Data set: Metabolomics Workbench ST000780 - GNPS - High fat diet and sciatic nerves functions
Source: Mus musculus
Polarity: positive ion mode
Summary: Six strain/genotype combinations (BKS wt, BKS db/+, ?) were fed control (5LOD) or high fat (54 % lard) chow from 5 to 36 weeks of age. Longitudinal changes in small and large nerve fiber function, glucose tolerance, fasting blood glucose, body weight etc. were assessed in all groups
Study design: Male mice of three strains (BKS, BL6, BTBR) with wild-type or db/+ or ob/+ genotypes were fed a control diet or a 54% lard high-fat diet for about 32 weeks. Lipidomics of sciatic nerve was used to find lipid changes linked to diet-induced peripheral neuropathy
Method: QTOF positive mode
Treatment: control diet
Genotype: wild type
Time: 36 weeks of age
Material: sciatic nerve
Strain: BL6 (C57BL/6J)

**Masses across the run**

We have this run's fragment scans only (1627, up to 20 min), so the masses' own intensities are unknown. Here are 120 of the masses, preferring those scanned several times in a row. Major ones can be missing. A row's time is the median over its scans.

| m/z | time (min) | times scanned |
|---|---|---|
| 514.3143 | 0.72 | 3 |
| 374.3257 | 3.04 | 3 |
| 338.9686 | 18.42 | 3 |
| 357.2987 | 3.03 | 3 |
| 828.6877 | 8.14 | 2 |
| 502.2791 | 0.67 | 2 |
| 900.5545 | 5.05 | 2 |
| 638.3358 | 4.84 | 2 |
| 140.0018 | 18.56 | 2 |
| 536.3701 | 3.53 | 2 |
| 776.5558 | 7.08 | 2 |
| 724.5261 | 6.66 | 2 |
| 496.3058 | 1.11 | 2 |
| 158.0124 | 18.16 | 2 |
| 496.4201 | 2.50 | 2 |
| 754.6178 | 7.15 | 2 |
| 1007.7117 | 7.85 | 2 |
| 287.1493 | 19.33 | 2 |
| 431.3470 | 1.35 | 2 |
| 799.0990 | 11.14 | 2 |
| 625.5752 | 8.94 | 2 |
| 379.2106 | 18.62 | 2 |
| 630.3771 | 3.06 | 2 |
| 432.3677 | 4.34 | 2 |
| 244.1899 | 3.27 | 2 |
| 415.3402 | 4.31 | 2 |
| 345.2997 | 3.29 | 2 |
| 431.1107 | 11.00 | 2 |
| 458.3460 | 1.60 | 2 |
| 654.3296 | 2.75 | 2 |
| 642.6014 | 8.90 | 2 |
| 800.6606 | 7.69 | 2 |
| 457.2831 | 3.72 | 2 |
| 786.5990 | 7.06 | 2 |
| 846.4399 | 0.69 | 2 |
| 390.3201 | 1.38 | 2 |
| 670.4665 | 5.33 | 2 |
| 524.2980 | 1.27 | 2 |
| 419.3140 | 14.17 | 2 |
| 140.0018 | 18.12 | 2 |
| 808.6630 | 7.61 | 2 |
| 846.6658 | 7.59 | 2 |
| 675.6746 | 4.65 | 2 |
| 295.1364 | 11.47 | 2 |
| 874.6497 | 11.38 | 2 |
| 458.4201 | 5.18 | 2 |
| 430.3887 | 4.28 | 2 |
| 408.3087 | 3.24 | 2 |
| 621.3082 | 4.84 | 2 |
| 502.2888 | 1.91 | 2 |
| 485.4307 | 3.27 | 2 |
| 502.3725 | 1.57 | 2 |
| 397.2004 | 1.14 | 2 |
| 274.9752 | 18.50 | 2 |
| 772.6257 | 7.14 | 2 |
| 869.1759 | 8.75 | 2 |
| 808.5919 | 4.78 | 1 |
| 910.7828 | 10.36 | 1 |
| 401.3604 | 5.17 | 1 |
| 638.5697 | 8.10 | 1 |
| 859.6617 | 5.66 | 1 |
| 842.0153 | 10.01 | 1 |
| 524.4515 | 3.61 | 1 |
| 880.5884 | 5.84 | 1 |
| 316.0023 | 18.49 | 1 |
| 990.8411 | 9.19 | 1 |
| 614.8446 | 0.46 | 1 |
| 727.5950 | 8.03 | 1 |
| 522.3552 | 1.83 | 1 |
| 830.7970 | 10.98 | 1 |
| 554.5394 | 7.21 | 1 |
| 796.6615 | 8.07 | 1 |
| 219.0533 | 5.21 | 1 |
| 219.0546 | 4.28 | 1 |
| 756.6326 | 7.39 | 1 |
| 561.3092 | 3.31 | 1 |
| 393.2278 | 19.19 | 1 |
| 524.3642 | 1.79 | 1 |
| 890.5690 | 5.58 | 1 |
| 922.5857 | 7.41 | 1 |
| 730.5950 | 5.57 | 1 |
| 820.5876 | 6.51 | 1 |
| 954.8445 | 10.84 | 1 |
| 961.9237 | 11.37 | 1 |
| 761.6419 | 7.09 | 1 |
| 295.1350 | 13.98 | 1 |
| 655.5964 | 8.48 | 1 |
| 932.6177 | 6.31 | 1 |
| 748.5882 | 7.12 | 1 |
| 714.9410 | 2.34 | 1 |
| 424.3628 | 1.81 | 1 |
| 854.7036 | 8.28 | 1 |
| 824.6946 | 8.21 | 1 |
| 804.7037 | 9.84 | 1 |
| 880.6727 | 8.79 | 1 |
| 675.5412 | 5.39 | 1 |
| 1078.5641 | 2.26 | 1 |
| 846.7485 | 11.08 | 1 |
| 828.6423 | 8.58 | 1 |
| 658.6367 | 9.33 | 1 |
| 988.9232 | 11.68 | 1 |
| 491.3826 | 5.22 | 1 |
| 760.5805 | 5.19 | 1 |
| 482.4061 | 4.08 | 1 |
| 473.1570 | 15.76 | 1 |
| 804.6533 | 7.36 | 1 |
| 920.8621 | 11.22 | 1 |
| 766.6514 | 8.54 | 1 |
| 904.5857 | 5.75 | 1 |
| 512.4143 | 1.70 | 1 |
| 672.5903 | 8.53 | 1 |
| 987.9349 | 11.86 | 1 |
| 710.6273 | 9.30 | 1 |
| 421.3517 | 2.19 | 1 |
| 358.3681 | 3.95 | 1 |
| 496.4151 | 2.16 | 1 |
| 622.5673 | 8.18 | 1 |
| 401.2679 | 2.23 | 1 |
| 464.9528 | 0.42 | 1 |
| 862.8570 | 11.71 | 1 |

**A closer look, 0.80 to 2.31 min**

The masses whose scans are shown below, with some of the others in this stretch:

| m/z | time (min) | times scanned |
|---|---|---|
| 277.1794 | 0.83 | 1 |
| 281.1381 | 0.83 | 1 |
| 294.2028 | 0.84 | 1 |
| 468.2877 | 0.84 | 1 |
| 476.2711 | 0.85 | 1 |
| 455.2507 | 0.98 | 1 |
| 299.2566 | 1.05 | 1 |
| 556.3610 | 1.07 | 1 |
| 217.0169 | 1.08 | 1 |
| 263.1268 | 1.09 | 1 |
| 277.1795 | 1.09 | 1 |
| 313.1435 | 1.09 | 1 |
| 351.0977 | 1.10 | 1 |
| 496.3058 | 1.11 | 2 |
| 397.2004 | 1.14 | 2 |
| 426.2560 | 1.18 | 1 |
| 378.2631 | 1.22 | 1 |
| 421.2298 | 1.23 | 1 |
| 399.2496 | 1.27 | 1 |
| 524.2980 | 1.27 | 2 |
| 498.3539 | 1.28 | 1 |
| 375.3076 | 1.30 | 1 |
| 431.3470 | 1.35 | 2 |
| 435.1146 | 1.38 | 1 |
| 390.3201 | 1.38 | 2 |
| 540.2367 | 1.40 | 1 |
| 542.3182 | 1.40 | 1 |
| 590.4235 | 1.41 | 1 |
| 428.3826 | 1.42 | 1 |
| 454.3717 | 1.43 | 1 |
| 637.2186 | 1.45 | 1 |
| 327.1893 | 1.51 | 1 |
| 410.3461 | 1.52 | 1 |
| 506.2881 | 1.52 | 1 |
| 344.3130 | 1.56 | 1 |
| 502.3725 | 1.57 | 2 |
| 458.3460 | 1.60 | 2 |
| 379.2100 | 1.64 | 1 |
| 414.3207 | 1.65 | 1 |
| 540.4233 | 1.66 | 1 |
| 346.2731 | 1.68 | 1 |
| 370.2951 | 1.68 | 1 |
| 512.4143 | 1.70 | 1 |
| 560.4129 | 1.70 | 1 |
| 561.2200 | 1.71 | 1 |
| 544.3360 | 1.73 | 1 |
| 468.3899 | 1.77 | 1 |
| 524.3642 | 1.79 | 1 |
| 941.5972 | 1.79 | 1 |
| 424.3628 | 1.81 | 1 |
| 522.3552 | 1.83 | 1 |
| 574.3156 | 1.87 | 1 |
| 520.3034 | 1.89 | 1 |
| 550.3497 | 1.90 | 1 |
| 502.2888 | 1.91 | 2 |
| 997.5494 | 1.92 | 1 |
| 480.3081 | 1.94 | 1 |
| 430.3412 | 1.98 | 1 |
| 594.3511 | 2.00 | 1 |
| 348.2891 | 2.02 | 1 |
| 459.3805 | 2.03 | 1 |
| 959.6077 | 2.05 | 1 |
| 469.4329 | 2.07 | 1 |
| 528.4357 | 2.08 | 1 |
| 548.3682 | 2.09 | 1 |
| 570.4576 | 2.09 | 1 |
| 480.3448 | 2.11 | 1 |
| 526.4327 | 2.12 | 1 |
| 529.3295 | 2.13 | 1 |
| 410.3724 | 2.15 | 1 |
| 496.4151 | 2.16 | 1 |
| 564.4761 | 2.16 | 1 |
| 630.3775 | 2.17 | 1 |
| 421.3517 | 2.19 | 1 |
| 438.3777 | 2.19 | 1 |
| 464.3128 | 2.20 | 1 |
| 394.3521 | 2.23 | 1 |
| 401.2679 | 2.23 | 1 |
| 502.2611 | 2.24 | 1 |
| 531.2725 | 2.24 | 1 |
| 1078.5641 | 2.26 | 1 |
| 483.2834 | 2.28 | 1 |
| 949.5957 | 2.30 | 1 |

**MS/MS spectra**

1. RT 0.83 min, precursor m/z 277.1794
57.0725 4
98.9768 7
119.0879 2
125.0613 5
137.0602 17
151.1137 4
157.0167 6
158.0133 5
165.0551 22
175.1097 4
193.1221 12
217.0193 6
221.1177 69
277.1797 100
Likely formula C17H24O3 ([M+H]+, ion C17H25O3+).
Annotated peaks: 277.1797 C17H25O3+ precursor | 221.1177 C13H17O3+ (loss of C4H8) | 193.1221 C12H17O2+ (loss of C5H8O) | 165.0551 C9H9O3+ | 137.0602 C8H9O2+

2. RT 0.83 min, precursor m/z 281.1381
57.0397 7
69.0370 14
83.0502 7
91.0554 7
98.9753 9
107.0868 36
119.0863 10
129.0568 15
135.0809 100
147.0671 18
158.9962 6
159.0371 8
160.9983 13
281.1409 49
Ion formula C15H21O5+; adduct and structure open. A better scan would help confirm this.
Chance of each structure for C15H22O6 [M+H-H2O]+: Cc1ccc(C2OC(CO)C(O)C(C(O)CO)O2)cc1C, p=0.15 | Cc1ccc(C2OCC(O)C(C(O)C(O)CO)O2)cc1C, p=0.06 | other, p=0.79
Annotated peaks: 281.1409 C15H21O5+ precursor | 135.0809 C9H11O+ | 119.0863 C9H11+ | 107.0868 C8H11+ | 91.0554 C7H7+ | 83.0502 C5H7O+

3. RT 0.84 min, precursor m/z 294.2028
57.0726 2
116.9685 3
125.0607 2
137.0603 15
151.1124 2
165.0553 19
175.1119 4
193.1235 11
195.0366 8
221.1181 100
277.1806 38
Likely formula C17H24O3 ([M+NH4]+, ion C17H28NO3+).
Annotated peaks: 277.1806 C17H25O3+ (loss of NH3) | 221.1181 C13H17O3+ (loss of C4H11N) | 193.1235 C12H17O2+ | 165.0553 C9H9O3+ | 137.0603 C8H9O2+

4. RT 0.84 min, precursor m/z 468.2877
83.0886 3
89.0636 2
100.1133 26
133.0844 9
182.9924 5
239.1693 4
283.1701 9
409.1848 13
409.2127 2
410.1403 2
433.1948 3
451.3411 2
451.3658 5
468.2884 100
By mass alone: 100.1133 C6H14N+.

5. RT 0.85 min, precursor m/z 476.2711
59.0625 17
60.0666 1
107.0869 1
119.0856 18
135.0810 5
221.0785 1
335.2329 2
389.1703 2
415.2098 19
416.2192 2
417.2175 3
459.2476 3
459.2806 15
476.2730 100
Precursor loses NH3 to 459.2476. By mass alone: 119.0856 C9H11+, 107.0869 C8H11+.

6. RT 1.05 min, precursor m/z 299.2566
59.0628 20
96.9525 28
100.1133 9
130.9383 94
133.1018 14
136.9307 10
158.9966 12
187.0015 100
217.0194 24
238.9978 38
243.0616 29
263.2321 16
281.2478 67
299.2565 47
Tentative composition C18H35O3+.

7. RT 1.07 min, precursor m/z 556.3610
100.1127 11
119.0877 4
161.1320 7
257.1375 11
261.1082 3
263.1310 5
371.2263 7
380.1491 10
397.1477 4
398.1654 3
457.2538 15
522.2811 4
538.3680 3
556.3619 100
By mass alone: 100.1127 C6H14N+.

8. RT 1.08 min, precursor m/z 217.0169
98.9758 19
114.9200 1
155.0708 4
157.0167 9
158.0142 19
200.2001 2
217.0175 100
Probably not a sample metabolite as such: iron adduct ion, FeC10H11NO+.

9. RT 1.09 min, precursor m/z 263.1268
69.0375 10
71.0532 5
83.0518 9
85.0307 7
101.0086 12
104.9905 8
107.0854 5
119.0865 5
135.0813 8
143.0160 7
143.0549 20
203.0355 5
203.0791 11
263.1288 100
Tentative composition C15H19O4+. A better scan would help confirm this.

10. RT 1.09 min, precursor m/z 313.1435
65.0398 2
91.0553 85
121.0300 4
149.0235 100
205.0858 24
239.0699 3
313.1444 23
Likely Benzyl butyl phthalate, CCCCOC(=O)c1ccccc1C(=O)OCc1ccccc1 or a close isomer (C19H20O4, [M+H]+). Class: Benzene and substituted derivatives.
Chance of each structure for C19H20O4 [M+H]+: Benzyl butyl phthalate, CCCCOC(=O)c1ccccc1C(=O)OCc1ccccc1, p=0.45 | other, p=0.55
Annotated peaks: 313.1444 C19H21O4+ precursor | 205.0858 C12H13O3+ | 149.0235 C8H5O3+ | 91.0553 C7H7+

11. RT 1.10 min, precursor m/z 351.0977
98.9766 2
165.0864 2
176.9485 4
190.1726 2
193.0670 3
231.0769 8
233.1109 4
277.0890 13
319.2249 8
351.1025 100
Ion formula C19H20KO4+; adduct and structure open. Another ion of the same compound would help confirm this.

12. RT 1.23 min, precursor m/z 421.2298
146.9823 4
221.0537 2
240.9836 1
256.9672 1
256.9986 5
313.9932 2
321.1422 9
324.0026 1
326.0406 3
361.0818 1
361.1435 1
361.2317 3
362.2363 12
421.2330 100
Ion formula C18H39NaO7P+; adduct and structure open.

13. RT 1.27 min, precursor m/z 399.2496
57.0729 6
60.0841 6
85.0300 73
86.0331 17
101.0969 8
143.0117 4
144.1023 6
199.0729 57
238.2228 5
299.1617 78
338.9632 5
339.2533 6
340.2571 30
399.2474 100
Tri(butoxyethyl)phosphate, CCCCOCCOP(=O)(OCCOCCCC)OCCOCCCC; C18H39O7P, [M+H]+. No standard was run. Class: Organic phosphoric acids and derivatives.
Chance of each structure for C18H39O7P [M+H]+: Tri(butoxyethyl)phosphate, CCCCOCCOP(=O)(OCCOCCCC)OCCOCCCC, p=0.95 | other, p=0.05
Annotated peaks: 399.2474 C18H40O7P+ precursor | 299.1617 C12H28O6P+ (*OP(=O)(OCCOCCCC)OCCOCCCC) | 199.0729 C6H16O5P+ | 143.0117 C2H8O5P+ | 101.0969 C6H13O+ (*CCOCCCC)

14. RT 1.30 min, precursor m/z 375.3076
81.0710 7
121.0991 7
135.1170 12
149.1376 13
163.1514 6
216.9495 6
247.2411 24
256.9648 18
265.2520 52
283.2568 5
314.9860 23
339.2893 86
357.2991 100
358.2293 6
Tentative composition C21H43O5+. Another ion of the same compound would help confirm this.
Annotated peaks: 357.2991 C21H41O4+ (loss of H2O) | 339.2893 C21H39O3+ (loss of 2 H2O) | 265.2520 C18H33O+ | 247.2411 C18H31+ | 135.1170 C10H15+ | 81.0710 C6H9+

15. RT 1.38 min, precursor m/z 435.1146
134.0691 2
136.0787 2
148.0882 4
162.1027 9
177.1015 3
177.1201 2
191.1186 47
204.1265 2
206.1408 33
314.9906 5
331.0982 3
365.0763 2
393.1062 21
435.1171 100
Likely CCN(CC)c1ccc(N=Nc2c(Cl)cc([N+](=O)[O-])cc2[N+](=O)[O-])c(NC(C)=O)c1 (C18H19ClN6O5, [M+H]+). Class: Benzene and substituted derivatives.
Chance of each structure for C18H19ClN6O5 [M+H]+: CCN(CC)c1ccc(N=Nc2c(Cl)cc([N+](=O)[O-])cc2[N+](=O)[O-])c(NC(C)=O)c1, p=0.75 | other, p=0.25
Annotated peaks: 435.1171 C18H20ClN6O5+ precursor | 393.1062 C16H18ClN6O4+ (loss of C2H2O) | 365.0763 C14H14ClN6O4+ (loss of C4H6O) | 331.0982 C16H16ClN4O2+ | 191.1186 C11H15N2O+ | 162.1027 C9H12N3+

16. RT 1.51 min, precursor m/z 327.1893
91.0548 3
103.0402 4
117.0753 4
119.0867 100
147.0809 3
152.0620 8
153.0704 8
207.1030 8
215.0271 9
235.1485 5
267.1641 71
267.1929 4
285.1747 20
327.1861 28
Tentative composition C16H27N2O5+. This spectrum alone may not be enough to confirm it.
Annotated peaks: 207.1030 C12H15O3+ | 153.0704 C12H9+ | 119.0867 C9H11+

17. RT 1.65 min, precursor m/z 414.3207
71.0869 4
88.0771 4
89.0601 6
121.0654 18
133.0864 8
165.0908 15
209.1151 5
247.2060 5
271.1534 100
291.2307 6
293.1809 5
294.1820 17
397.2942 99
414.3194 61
Ion formula C23H44NO5+; adduct and structure open.
Annotated peaks: 414.3194 C23H44NO5+ precursor | 397.2942 C23H41O5+ (loss of NH3) | 271.1534 C14H23O5+ | 165.0908 C10H13O2+ | 121.0654 C8H9O+

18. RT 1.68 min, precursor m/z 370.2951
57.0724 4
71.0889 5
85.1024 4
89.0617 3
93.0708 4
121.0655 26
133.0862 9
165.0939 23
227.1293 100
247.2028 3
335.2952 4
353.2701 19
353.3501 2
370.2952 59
Likely formula C21H36O4 ([M+NH4]+, ion C21H40NO4+).
Chance of each structure for C21H36O4 [M+NH4]+: CCCCCCC(C)(C)c1ccc(OCCOCCOCCO)cc1, p=0.43 | 2-[2-[2-(4-nonylphenoxy)ethoxy]ethoxy]ethanol, CCCCCCCCCc1ccc(OCCOCCOCCO)cc1, p=0.03 | other, p=0.54
Annotated peaks: 370.2952 C21H40NO4+ precursor | 353.2701 C21H37O4+ (loss of NH3) | 227.1293 C12H19O4+ | 121.0655 C8H9O+ | 85.1024 C6H13+

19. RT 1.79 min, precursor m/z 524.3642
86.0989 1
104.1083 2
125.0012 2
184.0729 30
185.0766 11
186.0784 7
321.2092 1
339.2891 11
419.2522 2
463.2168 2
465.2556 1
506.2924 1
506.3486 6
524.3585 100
Tentative composition C26H53NO7P+. The selected precursor is its M+2 isotope peak.

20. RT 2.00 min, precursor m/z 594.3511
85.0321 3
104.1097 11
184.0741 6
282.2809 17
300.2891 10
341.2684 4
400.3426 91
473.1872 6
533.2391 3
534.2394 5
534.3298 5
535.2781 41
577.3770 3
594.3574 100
Tentatively the lipid LPC 22:4 (C30H54NO7P, [M+Na]+). Another ion of the same compound would help confirm this.
Annotated peaks: 594.3574 C30H54NNaO7P+ precursor | 535.2781 C27H45NaO7P+ (loss of C3H9N) | 534.3298 C28H50NNaO5P+ (loss of C2H4O2) | 400.3426 C23H46NO4+ | 300.2891 C18H38NO2+ | 282.2809 C18H36NO+

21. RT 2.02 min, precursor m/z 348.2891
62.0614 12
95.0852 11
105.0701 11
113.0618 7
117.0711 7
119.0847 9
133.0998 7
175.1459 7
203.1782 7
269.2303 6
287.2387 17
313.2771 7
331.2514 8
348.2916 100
Level 3: NAE 20:4 | C22H37NO2 | [M+H]+.
Annotated peaks: 348.2916 C22H38NO2+ precursor | 313.2771 C22H35N+• | 287.2387 C20H31O+ (loss of C2H7NO) | 119.0847 C9H11+ | 117.0711 C9H9+ | 105.0701 C8H9+ | 95.0852 C7H11+ | 62.0614 C2H8NO+

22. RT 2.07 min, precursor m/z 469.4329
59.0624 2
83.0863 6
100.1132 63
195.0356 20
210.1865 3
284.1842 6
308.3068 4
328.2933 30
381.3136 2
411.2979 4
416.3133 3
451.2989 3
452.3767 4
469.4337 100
By mass alone: 100.1132 C6H14N+, 83.0863 C6H11+.

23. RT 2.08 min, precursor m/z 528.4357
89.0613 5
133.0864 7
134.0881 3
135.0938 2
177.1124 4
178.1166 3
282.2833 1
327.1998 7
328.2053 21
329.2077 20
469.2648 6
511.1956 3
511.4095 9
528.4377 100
Tentative composition C27H60NO8+. The selected precursor is its M+2 isotope peak.

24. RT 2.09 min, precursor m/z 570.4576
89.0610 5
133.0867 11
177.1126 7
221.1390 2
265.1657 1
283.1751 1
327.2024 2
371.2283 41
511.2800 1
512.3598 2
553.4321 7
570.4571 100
Likely formula C29H60O9 ([M+NH4]+, ion C29H64NO9+). Class: Organooxygen compounds.
Chance of each structure for C29H60O9 [M+NH4]+: CCCCCCCCCCCC(C)OCCOCCOCCOCCOCCOCCOCCOCCO, p=0.23 | CCCCCCCCCCCCCOCCOCCOCCOCCOCCOCCOCCOCCO, p=0.06 | CCCCCCC(CCCCCC)OCCOCCOCCOCCOCCOCCOCCOCCO (in silico), p=0.03 | other, p=0.68
Annotated peaks: 570.4571 C29H64NO9+ precursor | 553.4321 C29H61O9+ (loss of NH3) | 371.2283 C16H35O9+ | 327.2024 C14H31O8+ | 221.1390 C10H21O5+ | 177.1126 C8H17O4+ | 133.0867 C6H13O3+ | 89.0610 C4H9O2+

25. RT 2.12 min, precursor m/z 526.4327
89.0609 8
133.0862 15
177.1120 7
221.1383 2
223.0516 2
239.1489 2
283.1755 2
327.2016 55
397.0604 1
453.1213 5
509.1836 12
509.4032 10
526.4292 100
Likely formula C27H56O8 ([M+NH4]+, ion C27H60NO8+). Class: Organooxygen compounds.
Annotated peaks: 526.4292 C27H60NO8+ precursor | 509.4032 C27H57O8+ (loss of NH3) | 327.2016 C14H31O8+

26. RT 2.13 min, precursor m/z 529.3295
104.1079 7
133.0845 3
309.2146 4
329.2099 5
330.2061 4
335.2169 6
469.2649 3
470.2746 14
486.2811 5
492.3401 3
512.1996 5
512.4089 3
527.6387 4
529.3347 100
By mass alone: 104.1079 C5H14NO+. Commonly read as 104.1079 (choline), though other structures fit.

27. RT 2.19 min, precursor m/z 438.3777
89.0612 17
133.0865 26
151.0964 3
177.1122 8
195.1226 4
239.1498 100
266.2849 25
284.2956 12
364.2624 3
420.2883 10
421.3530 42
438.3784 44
Likely formula C23H48O6 ([M+NH4]+, ion C23H52NO6+). Class: Organooxygen compounds.
Chance of each structure for C23H48O6 [M+NH4]+: 2-[2-[2-[2-(2-tridecoxyethoxy)ethoxy]ethoxy]ethoxy]ethanol, CCCCCCCCCCCCCOCCOCCOCCOCCOCCO, p=0.20 | CCCCCCCCCCCC(C)OCCOCCOCCOCCOCCO (in silico), p=0.08 | CC(C)CC(C)CCCC(C)CCOCCOCCOCCOCCOCCO, p=0.03 | other, p=0.69
Annotated peaks: 438.3784 C23H52NO6+ precursor | 421.3530 C23H49O6+ (loss of NH3) | 239.1498 C10H23O6+ | 195.1226 C8H19O5+

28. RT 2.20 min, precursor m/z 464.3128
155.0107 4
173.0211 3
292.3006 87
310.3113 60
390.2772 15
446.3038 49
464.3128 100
Ion formula C23H47NO6P+; adduct and structure open. Class: Glycerophospholipids.
Annotated peaks: 464.3128 C23H47NO6P+ precursor | 446.3038 C23H45NO5P+ (loss of H2O) | 390.2772 C20H41NO4P+ (loss of C3H6O2) | 310.3113 C20H40NO+ | 292.3006 C20H38N+ | 155.0107 C3H8O5P+

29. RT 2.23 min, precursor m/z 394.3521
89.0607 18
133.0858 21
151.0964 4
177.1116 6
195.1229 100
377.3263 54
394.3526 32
Likely formula C21H44O5 ([M+NH4]+, ion C21H48NO5+).
Chance of each structure for C21H44O5 [M+NH4]+: 2-[2-[2-(2-tridecoxyethoxy)ethoxy]ethoxy]ethanol, CCCCCCCCCCCCCOCCOCCOCCOCCO, p=0.26 | 2-[2-[2-[2-(11-methyldodecoxy)ethoxy]ethoxy]ethoxy]ethanol, CC(C)CCCCCCCCCCOCCOCCOCCOCCO, p=0.03 | other, p=0.71
Annotated peaks: 394.3526 C21H48NO5+ precursor | 377.3263 C21H45O5+ (loss of NH3) | 195.1229 C8H19O5+ | 151.0964 C6H15O4+

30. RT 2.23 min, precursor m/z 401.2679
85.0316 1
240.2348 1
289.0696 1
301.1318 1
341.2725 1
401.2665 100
Tentative composition C25H37O4+.

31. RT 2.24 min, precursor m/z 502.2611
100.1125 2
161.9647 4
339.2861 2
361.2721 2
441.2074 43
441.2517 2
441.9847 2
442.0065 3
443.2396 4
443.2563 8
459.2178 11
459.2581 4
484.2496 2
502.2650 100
Precursor loses HNCO to 459.2581. By mass alone: 100.1125 C6H14N+.

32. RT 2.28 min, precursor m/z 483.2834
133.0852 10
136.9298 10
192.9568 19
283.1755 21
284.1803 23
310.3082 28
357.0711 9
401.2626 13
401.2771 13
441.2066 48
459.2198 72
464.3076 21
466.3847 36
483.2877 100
Not annotated.

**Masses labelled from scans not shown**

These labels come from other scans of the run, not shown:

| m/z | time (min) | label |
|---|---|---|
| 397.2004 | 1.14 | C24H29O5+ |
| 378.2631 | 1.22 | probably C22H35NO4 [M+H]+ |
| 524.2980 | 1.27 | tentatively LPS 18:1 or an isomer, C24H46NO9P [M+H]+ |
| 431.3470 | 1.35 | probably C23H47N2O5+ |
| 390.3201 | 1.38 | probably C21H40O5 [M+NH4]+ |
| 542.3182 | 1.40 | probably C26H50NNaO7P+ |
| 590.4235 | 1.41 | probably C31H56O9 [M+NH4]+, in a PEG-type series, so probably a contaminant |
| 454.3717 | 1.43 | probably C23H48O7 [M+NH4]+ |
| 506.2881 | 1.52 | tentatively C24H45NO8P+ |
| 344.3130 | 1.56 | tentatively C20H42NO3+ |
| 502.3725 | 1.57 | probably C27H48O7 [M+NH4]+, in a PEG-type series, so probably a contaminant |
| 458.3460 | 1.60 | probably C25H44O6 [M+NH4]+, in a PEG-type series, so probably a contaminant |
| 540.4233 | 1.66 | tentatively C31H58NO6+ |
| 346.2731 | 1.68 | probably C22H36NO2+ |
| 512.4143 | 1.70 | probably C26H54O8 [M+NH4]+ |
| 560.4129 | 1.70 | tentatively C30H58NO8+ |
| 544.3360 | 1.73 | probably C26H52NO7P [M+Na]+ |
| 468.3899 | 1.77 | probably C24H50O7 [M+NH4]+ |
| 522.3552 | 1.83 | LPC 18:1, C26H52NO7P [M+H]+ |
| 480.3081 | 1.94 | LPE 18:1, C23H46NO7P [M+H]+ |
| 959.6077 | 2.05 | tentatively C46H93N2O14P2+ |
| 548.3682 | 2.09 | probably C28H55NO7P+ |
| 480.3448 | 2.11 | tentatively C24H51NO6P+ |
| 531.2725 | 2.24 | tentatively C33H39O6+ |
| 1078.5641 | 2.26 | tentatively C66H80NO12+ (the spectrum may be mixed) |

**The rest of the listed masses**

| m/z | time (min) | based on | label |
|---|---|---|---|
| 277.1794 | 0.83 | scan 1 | probably C17H24O3 [M+H]+ |
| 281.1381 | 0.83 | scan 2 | probably C15H21O5+ |
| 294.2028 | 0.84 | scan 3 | probably C17H24O3 [M+NH4]+ |
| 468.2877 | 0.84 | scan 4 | unknown |
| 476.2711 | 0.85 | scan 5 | unknown |
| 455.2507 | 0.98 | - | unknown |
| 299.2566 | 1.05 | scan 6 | tentatively C18H35O3+ |
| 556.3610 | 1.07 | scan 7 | unknown |
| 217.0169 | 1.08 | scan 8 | probably an iron adduct ion |
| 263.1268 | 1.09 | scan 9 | tentatively C15H19O4+ |
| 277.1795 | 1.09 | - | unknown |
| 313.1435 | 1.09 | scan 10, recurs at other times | likely Benzyl butyl phthalate or an isomer, C19H20O4 [M+H]+, usually a lab contaminant (perhaps background, or a peak's tail) |
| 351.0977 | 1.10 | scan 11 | probably C19H20KO4+ |
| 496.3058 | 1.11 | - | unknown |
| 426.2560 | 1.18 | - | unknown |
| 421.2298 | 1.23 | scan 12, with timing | probably [M+Na]+ of the molecule that gives 399.2496 (Tri(butoxyethyl)phosphate), usually a lab contaminant |
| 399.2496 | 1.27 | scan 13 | Tri(butoxyethyl)phosphate, C18H39O7P [M+H]+, usually a lab contaminant |
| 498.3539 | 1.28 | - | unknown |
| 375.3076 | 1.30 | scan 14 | tentatively C21H43O5+ |
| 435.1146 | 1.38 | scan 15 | likely CCN(CC)c1ccc(N=Nc2c(Cl)cc([N+](=O)[O-])cc2[N+](=O)[O-])c(NC(C)=O)c1, C18H19ClN6O5 [M+H]+, usually a lab contaminant |
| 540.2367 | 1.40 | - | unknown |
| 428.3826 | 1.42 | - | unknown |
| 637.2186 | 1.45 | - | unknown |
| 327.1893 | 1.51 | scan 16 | tentatively C16H27N2O5+ |
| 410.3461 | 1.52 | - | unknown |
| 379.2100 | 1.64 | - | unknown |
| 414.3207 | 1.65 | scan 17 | C23H44NO5+, in a PEG-type series, so probably a contaminant |
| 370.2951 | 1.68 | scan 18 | probably C21H36O4 [M+NH4]+, in a PEG-type series, so probably a contaminant |
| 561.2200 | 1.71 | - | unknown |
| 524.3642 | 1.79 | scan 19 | perhaps an isotope peak of C26H53NO7P+ |
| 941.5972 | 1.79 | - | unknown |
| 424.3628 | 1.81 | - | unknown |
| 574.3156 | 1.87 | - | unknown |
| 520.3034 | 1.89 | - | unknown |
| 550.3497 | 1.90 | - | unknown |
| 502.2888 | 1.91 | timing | probably [M+Na]+ of the molecule that gives 480.3081 (LPE 18:1) |
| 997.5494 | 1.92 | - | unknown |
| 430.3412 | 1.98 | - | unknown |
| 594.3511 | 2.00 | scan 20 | tentatively LPC 22:4, C30H54NO7P [M+Na]+ |
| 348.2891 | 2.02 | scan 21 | NAE 20:4, C22H37NO2 [M+H]+ |
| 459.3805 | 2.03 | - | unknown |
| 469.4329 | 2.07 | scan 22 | unknown |
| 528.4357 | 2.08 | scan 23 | perhaps an isotope peak of C27H60NO8+ |
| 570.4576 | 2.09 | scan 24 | probably C29H60O9 [M+NH4]+ |
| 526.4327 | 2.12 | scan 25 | probably C27H56O8 [M+NH4]+ |
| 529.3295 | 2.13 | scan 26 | unknown |
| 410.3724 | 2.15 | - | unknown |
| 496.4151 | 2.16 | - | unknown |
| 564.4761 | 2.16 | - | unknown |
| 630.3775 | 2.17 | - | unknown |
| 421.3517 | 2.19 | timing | probably [M+H]+ of the molecule that gives 438.3777 (C23H48O6) |
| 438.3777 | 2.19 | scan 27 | probably C23H48O6 [M+NH4]+ |
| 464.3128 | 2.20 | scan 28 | C23H47NO6P+ |
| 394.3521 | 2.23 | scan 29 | probably C21H44O5 [M+NH4]+ |
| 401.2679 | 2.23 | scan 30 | tentatively C25H37O4+ |
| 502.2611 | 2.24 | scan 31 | unknown |
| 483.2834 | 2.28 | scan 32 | unknown |
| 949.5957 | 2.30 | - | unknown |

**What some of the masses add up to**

- At 1.27 min, 2 masses probably come from one molecule, Tri(butoxyethyl)phosphate (C18H39O7P), usually a lab contaminant: 399.2496 [M+H]+ and 421.2298 [M+Na]+.
- At 1.94 min, 2 masses probably come from one molecule, LPE 18:1 (C23H46NO7P): 480.3081 [M+H]+ and 502.2888 [M+Na]+.
- At 2.19 min, 2 masses probably come from one molecule, C23H48O6: 438.3777 [M+NH4]+ and 421.3517 [M+H]+.